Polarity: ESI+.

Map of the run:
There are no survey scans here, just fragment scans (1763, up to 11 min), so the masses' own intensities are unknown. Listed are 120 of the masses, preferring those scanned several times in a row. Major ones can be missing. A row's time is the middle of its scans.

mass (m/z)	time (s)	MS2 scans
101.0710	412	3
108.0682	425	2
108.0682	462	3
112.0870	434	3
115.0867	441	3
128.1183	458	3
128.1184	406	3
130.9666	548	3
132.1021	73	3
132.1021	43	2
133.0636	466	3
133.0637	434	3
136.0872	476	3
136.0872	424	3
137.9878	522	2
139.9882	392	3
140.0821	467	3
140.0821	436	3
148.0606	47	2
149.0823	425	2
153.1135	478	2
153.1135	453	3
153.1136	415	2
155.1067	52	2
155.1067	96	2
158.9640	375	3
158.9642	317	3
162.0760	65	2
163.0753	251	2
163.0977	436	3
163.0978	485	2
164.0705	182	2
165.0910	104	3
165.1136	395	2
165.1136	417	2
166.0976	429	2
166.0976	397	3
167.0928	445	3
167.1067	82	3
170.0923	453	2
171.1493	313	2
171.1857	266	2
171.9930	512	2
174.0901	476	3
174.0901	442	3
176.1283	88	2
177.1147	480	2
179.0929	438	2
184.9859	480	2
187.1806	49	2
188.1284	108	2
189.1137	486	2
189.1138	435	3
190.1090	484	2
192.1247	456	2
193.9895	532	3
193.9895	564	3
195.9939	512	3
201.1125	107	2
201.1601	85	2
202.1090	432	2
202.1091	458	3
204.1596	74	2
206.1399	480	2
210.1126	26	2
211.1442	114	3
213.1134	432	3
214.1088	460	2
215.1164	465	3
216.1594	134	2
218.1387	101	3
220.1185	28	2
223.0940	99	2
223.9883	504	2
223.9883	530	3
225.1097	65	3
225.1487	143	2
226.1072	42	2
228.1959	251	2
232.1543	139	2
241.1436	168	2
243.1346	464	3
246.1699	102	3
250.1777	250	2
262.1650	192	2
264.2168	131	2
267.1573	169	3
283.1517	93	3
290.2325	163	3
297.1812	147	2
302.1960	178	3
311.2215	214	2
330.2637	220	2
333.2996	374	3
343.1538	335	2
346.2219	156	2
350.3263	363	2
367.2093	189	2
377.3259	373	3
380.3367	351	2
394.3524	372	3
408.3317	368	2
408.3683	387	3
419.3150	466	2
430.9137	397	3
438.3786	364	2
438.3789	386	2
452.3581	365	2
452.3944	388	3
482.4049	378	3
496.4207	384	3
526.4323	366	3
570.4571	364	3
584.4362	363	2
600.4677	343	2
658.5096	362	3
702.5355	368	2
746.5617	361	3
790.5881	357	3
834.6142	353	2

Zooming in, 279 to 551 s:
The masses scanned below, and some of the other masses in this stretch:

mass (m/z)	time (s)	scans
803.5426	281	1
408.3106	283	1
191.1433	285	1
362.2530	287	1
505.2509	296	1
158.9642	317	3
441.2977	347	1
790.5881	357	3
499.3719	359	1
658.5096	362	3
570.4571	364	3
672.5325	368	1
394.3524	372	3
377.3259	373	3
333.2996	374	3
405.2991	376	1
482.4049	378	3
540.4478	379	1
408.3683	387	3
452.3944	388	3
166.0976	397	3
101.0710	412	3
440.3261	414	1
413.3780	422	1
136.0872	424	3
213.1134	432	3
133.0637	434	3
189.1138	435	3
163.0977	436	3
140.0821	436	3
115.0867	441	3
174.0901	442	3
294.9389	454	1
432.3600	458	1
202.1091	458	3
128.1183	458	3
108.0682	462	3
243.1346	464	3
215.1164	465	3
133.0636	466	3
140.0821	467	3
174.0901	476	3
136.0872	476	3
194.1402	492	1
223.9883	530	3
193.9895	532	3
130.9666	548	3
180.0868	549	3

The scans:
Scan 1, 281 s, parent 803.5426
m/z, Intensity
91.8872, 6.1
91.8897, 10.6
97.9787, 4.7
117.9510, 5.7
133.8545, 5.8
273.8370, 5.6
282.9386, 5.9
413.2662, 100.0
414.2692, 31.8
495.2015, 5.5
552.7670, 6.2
Best ion formula, uncertain: C48H76NaO8+. Estimated probability 0.89.
Annotated peaks: 413.2662 = C24H38NaO4+

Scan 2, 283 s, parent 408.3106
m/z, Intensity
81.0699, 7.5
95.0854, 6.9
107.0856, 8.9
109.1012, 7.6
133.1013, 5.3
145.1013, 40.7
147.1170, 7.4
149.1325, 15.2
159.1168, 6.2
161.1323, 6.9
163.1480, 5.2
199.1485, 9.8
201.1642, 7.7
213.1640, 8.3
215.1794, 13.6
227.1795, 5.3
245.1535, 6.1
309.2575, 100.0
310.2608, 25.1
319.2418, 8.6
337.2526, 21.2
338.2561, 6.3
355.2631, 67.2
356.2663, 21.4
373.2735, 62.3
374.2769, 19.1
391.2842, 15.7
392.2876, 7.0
[M+NH4]+ of C24H38O4. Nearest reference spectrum 12-Ketolithocholic acid, C1CC2CC(O)CCC2(C)C2CC(=O)C3(C)C(C(C)CCC(=O)O)CCC3C12; the fit is partial, so an isomer is as likely.
Annotated peaks: 81.0699 = C6H9+; 95.0854 = C7H11+; 107.0856 = C8H11+; 109.1012 = C8H13+; 133.1013 = C10H13+; 145.1013 = C11H13+; 147.1170 = C11H15+; 149.1325 = C11H17+; 159.1168 = C12H15+; 161.1323 = C12H17+; 163.1480 = C12H19+; 199.1485 = C15H19+; 201.1642 = C15H21+; 213.1640 = C16H21+; 215.1794 = C16H23+; 309.2575 = C23H33+; 337.2526 = C24H33O+; 355.2631 = C24H35O2+ (loss of 2 H2O + NH3); 373.2735 = C24H37O3+ (loss of H2O + NH3); 391.2842 = C24H39O4+ (loss of NH3)

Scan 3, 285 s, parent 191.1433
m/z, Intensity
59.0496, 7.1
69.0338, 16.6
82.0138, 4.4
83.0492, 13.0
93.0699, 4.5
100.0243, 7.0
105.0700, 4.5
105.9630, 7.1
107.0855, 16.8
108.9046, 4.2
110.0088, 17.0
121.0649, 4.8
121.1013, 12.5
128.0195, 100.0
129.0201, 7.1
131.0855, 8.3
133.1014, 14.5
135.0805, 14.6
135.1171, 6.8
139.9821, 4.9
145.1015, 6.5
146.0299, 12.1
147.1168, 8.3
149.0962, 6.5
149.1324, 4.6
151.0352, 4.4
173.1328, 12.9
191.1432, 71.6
Best ion formula, uncertain: C13H19O+.

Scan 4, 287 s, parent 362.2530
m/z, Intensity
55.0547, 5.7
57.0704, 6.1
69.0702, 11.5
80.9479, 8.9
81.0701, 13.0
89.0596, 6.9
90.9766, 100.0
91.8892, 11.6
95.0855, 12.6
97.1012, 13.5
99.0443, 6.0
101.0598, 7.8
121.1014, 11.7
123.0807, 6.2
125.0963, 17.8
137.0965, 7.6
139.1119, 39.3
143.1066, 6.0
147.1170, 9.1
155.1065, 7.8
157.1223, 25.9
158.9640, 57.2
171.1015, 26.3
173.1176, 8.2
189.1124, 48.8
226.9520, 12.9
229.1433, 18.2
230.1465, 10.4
Ion C18H36NO6+, likely [M+NH4]+ of C18H32O6; structure open. Estimated probability 0.75.
Annotated peaks: 55.0547 = C4H7+; 57.0704 = C4H9+; 69.0702 = C5H9+; 81.0701 = C6H9+; 89.0596 = C4H9O2+; 95.0855 = C7H11+; 97.1012 = C7H13+; 99.0443 = C5H7O2+; 101.0598 = C5H9O2+; 121.1014 = C9H13+; 123.0807 = C8H11O+; 125.0963 = C8H13O+; 137.0965 = C9H13O+; 139.1119 = C9H15O+; 143.1066 = C8H15O2+; 147.1170 = C11H15+; 155.1065 = C9H15O2+; 157.1223 = C9H17O2+; 171.1015 = C9H15O3+; 173.1176 = C9H17O3+; 189.1124 = C9H17O4+; 229.1433 = C12H21O4+

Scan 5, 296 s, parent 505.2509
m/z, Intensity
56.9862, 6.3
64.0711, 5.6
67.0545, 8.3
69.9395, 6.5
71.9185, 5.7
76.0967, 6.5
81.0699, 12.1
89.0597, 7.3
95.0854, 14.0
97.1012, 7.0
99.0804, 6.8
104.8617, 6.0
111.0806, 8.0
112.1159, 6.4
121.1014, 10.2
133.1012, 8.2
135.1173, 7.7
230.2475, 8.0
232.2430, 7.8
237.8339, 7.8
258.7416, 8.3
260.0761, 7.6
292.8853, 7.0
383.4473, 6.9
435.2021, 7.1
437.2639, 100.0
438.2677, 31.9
Fragments with one fitting formula: 135.1173 C10H15+, 133.1012 C10H13+, 121.1014 C9H13+, 111.0806 C7H11O+, 99.0804 C6H11O+, 97.1012 C7H13+, 95.0854 C7H11+, 89.0597 C4H9O2+, 81.0699 C6H9+, 67.0545 C5H7+. No formula scored well. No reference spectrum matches.

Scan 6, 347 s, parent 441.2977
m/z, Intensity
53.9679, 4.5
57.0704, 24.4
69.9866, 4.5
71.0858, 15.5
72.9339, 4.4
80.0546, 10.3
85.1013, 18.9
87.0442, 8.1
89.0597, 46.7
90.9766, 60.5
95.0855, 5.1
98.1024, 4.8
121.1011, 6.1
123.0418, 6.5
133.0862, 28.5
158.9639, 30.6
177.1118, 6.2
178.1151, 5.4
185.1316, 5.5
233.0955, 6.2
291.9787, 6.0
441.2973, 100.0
Fragments with one fitting formula: 133.0862 C6H13O3+, 121.1011 C9H13+, 95.0855 C7H11+, 89.0597 C4H9O2+, 87.0442 C4H7O2+, 85.1013 C6H13+, 71.0858 C5H11+, 57.0704 C4H9+. No formula scored well. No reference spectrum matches.

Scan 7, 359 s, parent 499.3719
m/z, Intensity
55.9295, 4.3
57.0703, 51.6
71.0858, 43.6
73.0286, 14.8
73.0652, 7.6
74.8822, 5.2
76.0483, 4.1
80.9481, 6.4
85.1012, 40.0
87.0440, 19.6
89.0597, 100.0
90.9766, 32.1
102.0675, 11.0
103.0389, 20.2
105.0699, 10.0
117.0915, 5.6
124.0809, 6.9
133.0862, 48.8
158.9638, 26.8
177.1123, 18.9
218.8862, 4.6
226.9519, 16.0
Fragments with one fitting formula: 133.0862 C6H13O3+, 117.0915 C6H13O2+, 105.0699 C8H9+, 103.0389 C4H7O3+, 89.0597 C4H9O2+, 87.0440 C4H7O2+, 85.1012 C6H13+, 73.0652 C4H9O+, 73.0286 C3H5O2+, 71.0858 C5H11+, 57.0703 C4H9+. No formula scored well. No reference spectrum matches.

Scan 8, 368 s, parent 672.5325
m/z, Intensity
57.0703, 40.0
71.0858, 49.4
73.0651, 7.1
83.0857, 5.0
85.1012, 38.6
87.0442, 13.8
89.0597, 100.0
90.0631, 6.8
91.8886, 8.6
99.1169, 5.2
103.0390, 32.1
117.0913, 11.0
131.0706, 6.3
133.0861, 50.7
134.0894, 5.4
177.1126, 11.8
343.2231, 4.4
Fragments with one fitting formula: 133.0861 C6H13O3+, 131.0706 C6H11O3+, 117.0913 C6H13O2+, 103.0390 C4H7O3+, 99.1169 C7H15+, 89.0597 C4H9O2+, 87.0442 C4H7O2+, 85.1012 C6H13+, 83.0857 C6H11+, 73.0651 C4H9O+, 71.0858 C5H11+, 57.0703 C4H9+. No formula scored well. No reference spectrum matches.

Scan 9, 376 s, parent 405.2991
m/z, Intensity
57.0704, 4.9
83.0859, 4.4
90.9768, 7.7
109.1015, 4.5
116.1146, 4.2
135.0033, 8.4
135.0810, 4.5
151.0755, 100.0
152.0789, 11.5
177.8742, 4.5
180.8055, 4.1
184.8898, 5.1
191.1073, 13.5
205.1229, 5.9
[M+H]+ of C25H40O4; a weak lead is 11'-Carboxy-gamma-chromanol, Cc1c(O)cc2c(c1C)OC(C)(CCCC(C)CCCC(C)CCC(=O)O)CC2 or something close to it. Estimated probability 0.64.
Annotated peaks: 57.0704 = C4H9+; 83.0859 = C6H11+; 109.1015 = C8H13+; 135.0810 = C9H11O+; 151.0755 = C9H11O2+; 191.1073 = C12H15O2+; 205.1229 = C13H17O2+

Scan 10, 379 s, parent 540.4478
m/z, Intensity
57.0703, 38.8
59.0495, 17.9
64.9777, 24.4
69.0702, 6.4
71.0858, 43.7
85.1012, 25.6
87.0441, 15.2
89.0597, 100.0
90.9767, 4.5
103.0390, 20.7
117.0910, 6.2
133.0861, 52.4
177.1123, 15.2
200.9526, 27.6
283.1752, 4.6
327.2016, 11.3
[M+NH4]+ of C28H58O8; a weak lead is CCCCCCCCCCCCCCOCCOCCOCCOCCOCCOCCOCCO or something close to it. Estimated probability 0.61.
Annotated peaks: 57.0703 = C4H9+; 59.0495 = C3H7O+; 69.0702 = C5H9+; 71.0858 = C5H11+; 85.1012 = C6H13+; 87.0441 = C4H7O2+; 103.0390 = C4H7O3+; 117.0910 = C6H13O2+; 283.1752 = C12H27O7+; 327.2016 = C14H31O8+

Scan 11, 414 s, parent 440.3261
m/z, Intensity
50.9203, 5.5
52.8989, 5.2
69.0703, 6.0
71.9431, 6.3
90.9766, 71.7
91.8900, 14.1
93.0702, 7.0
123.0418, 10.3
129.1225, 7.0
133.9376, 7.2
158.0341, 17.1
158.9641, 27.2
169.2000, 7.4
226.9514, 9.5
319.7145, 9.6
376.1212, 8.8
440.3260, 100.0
Fragments with one fitting formula: 93.0702 C7H9+, 69.0703 C5H9+. No formula scored well. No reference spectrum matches.

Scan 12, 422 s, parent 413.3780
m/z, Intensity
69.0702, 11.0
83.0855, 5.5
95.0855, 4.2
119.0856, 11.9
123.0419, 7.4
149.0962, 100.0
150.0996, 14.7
Ion C29H49O+, likely [M+H]+ of C29H48O; structure open. Estimated probability 0.75.
Annotated peaks: 69.0702 = C5H9+; 83.0855 = C6H11+; 95.0855 = C7H11+; 119.0856 = C9H11+; 149.0962 = C10H13O+
Possible structures for C29H48O [M+H]+ (probability): CC(C)=CCCC(C)CCCC(C)CCCC1(C)CCc2c(C)cc(C)c(C)c2O1 (in silico) 0.10; other 0.90

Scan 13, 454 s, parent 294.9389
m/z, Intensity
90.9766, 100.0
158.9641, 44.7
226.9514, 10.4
Reads as salt cluster ion. Estimated probability 0.80.

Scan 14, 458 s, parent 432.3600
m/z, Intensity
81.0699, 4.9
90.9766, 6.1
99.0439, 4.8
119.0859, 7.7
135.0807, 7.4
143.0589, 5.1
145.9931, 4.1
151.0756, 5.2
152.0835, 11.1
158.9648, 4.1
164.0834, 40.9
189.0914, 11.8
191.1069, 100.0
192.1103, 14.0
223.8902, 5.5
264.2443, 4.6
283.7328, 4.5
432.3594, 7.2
Fragments with one fitting formula: 151.0756 C9H11O2+, 135.0807 C9H11O+, 119.0859 C9H11+. Formula candidates: C24H51NO3P+ 0.20; C26H46N3O2+ 0.09. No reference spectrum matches.

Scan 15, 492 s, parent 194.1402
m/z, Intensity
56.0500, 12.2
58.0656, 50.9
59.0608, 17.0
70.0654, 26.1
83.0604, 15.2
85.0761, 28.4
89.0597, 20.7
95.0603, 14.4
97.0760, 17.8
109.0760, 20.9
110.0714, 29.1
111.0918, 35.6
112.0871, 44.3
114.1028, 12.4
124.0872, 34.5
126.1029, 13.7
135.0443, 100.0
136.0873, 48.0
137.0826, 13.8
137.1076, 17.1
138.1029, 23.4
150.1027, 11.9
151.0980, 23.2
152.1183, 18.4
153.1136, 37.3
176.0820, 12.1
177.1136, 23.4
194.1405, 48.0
Best ion formula, uncertain: C9H16N5+. Estimated probability 0.83.
Annotated peaks: 56.0500 = C3H6N+; 58.0656 = C3H8N+; 59.0608 = C2H7N2+; 70.0654 = C4H8N+; 83.0604 = C4H7N2+; 85.0761 = C4H9N2+; 95.0603 = C5H7N2+ (loss of C4H9N3); 97.0760 = C5H9N2+ (loss of C4H7N3); 109.0760 = C6H9N2+ (loss of C3H7N3); 110.0714 = C5H8N3+ (loss of C4H8N2); 111.0918 = C6H11N2+ (loss of C3H5N3); 112.0871 = C5H10N3+ (loss of C4H6N2); 114.1028 = C5H12N3+ (loss of C4H4N2); 124.0872 = C6H10N3+ (loss of C3H6N2); 126.1029 = C6H12N3+ (loss of C3H4N2); 136.0873 = C7H10N3+ (loss of C2H6N2); 137.0826 = C6H9N4+ (loss of C3H7N); 137.1076 = C8H13N2+ (loss of CH3N3); 138.1029 = C7H12N3+ (loss of C2H4N2); 150.1027 = C8H12N3+ (loss of CH4N2); 151.0980 = C7H11N4+ (loss of C2H5N); 152.1183 = C8H14N3+ (loss of CH2N2); 153.1136 = C7H13N4+ (loss of C2H3N); 194.1405 = C9H16N5+ (precursor)

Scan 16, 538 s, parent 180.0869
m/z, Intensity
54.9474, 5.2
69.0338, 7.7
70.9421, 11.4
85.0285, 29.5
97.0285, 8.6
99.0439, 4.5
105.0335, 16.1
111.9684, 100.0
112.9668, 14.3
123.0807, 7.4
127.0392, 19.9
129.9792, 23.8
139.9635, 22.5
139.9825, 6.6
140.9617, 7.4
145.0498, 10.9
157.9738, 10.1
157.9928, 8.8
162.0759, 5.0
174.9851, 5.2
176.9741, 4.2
Best ion formula, uncertain: C6H14NO5+. Some main peaks are unassigned, so the spectrum may be mixed.

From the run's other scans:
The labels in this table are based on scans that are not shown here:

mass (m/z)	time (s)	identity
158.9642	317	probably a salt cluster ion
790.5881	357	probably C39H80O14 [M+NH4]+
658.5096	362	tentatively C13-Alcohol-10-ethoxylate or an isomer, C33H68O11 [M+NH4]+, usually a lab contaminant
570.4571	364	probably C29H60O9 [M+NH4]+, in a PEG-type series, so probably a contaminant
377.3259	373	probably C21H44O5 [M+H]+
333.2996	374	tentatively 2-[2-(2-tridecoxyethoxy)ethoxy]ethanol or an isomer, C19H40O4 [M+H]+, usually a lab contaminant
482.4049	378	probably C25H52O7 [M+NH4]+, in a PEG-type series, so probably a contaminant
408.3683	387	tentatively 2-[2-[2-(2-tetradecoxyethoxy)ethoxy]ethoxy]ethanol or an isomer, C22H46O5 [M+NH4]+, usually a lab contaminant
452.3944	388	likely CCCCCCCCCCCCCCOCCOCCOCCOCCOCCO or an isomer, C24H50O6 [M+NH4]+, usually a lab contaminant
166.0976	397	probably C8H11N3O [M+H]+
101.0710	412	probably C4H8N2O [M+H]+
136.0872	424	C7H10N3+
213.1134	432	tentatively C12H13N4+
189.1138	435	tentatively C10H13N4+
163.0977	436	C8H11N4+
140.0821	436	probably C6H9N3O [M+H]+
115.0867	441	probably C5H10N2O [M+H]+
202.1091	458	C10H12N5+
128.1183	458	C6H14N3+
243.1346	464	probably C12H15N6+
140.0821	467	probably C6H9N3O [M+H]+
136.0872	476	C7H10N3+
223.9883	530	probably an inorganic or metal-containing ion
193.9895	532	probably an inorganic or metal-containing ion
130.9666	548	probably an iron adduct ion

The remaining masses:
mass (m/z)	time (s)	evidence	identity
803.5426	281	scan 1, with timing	probably [2M+Na]+ of the molecule that gives 408.3106 (tentatively 12-Ketolithocholic acid or an isomer)
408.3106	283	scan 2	tentatively 12-Ketolithocholic acid or an isomer, C24H38O4 [M+NH4]+
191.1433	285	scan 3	tentatively C13H19O+
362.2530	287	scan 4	probably C18H32O6 [M+NH4]+
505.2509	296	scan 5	unassigned
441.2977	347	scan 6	unassigned
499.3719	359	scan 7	unassigned
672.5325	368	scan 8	unassigned
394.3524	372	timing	probably [M+NH4]+ of the molecule that gives 377.3259 (C21H44O5)
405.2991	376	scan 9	tentatively 11'-Carboxy-gamma-chromanol or an isomer, C25H40O4 [M+H]+
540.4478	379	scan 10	tentatively CCCCCCCCCCCCCCOCCOCCOCCOCCOCCOCCOCCO or an isomer, C28H58O8 [M+NH4]+, usually a lab contaminant
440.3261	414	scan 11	unassigned
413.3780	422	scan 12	probably C29H48O [M+H]+
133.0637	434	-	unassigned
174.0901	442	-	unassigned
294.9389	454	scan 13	probably a salt cluster ion
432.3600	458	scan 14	unassigned
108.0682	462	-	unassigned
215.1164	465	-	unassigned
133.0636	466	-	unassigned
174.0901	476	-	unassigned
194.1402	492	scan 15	tentatively C9H16N5+
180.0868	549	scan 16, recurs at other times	tentatively C6H14NO5+ (the spectrum may be mixed) (perhaps background, or a peak's tail)

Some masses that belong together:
- At 283 s, 2 masses probably come from one molecule, tentatively 12-Ketolithocholic acid or an isomer (C24H38O4): 408.3106 [M+NH4]+ and 803.5426 [2M+Na]+.
- At 373 s, 2 masses probably come from one molecule, C21H44O5: 377.3259 [M+H]+ and 394.3524 [M+NH4]+.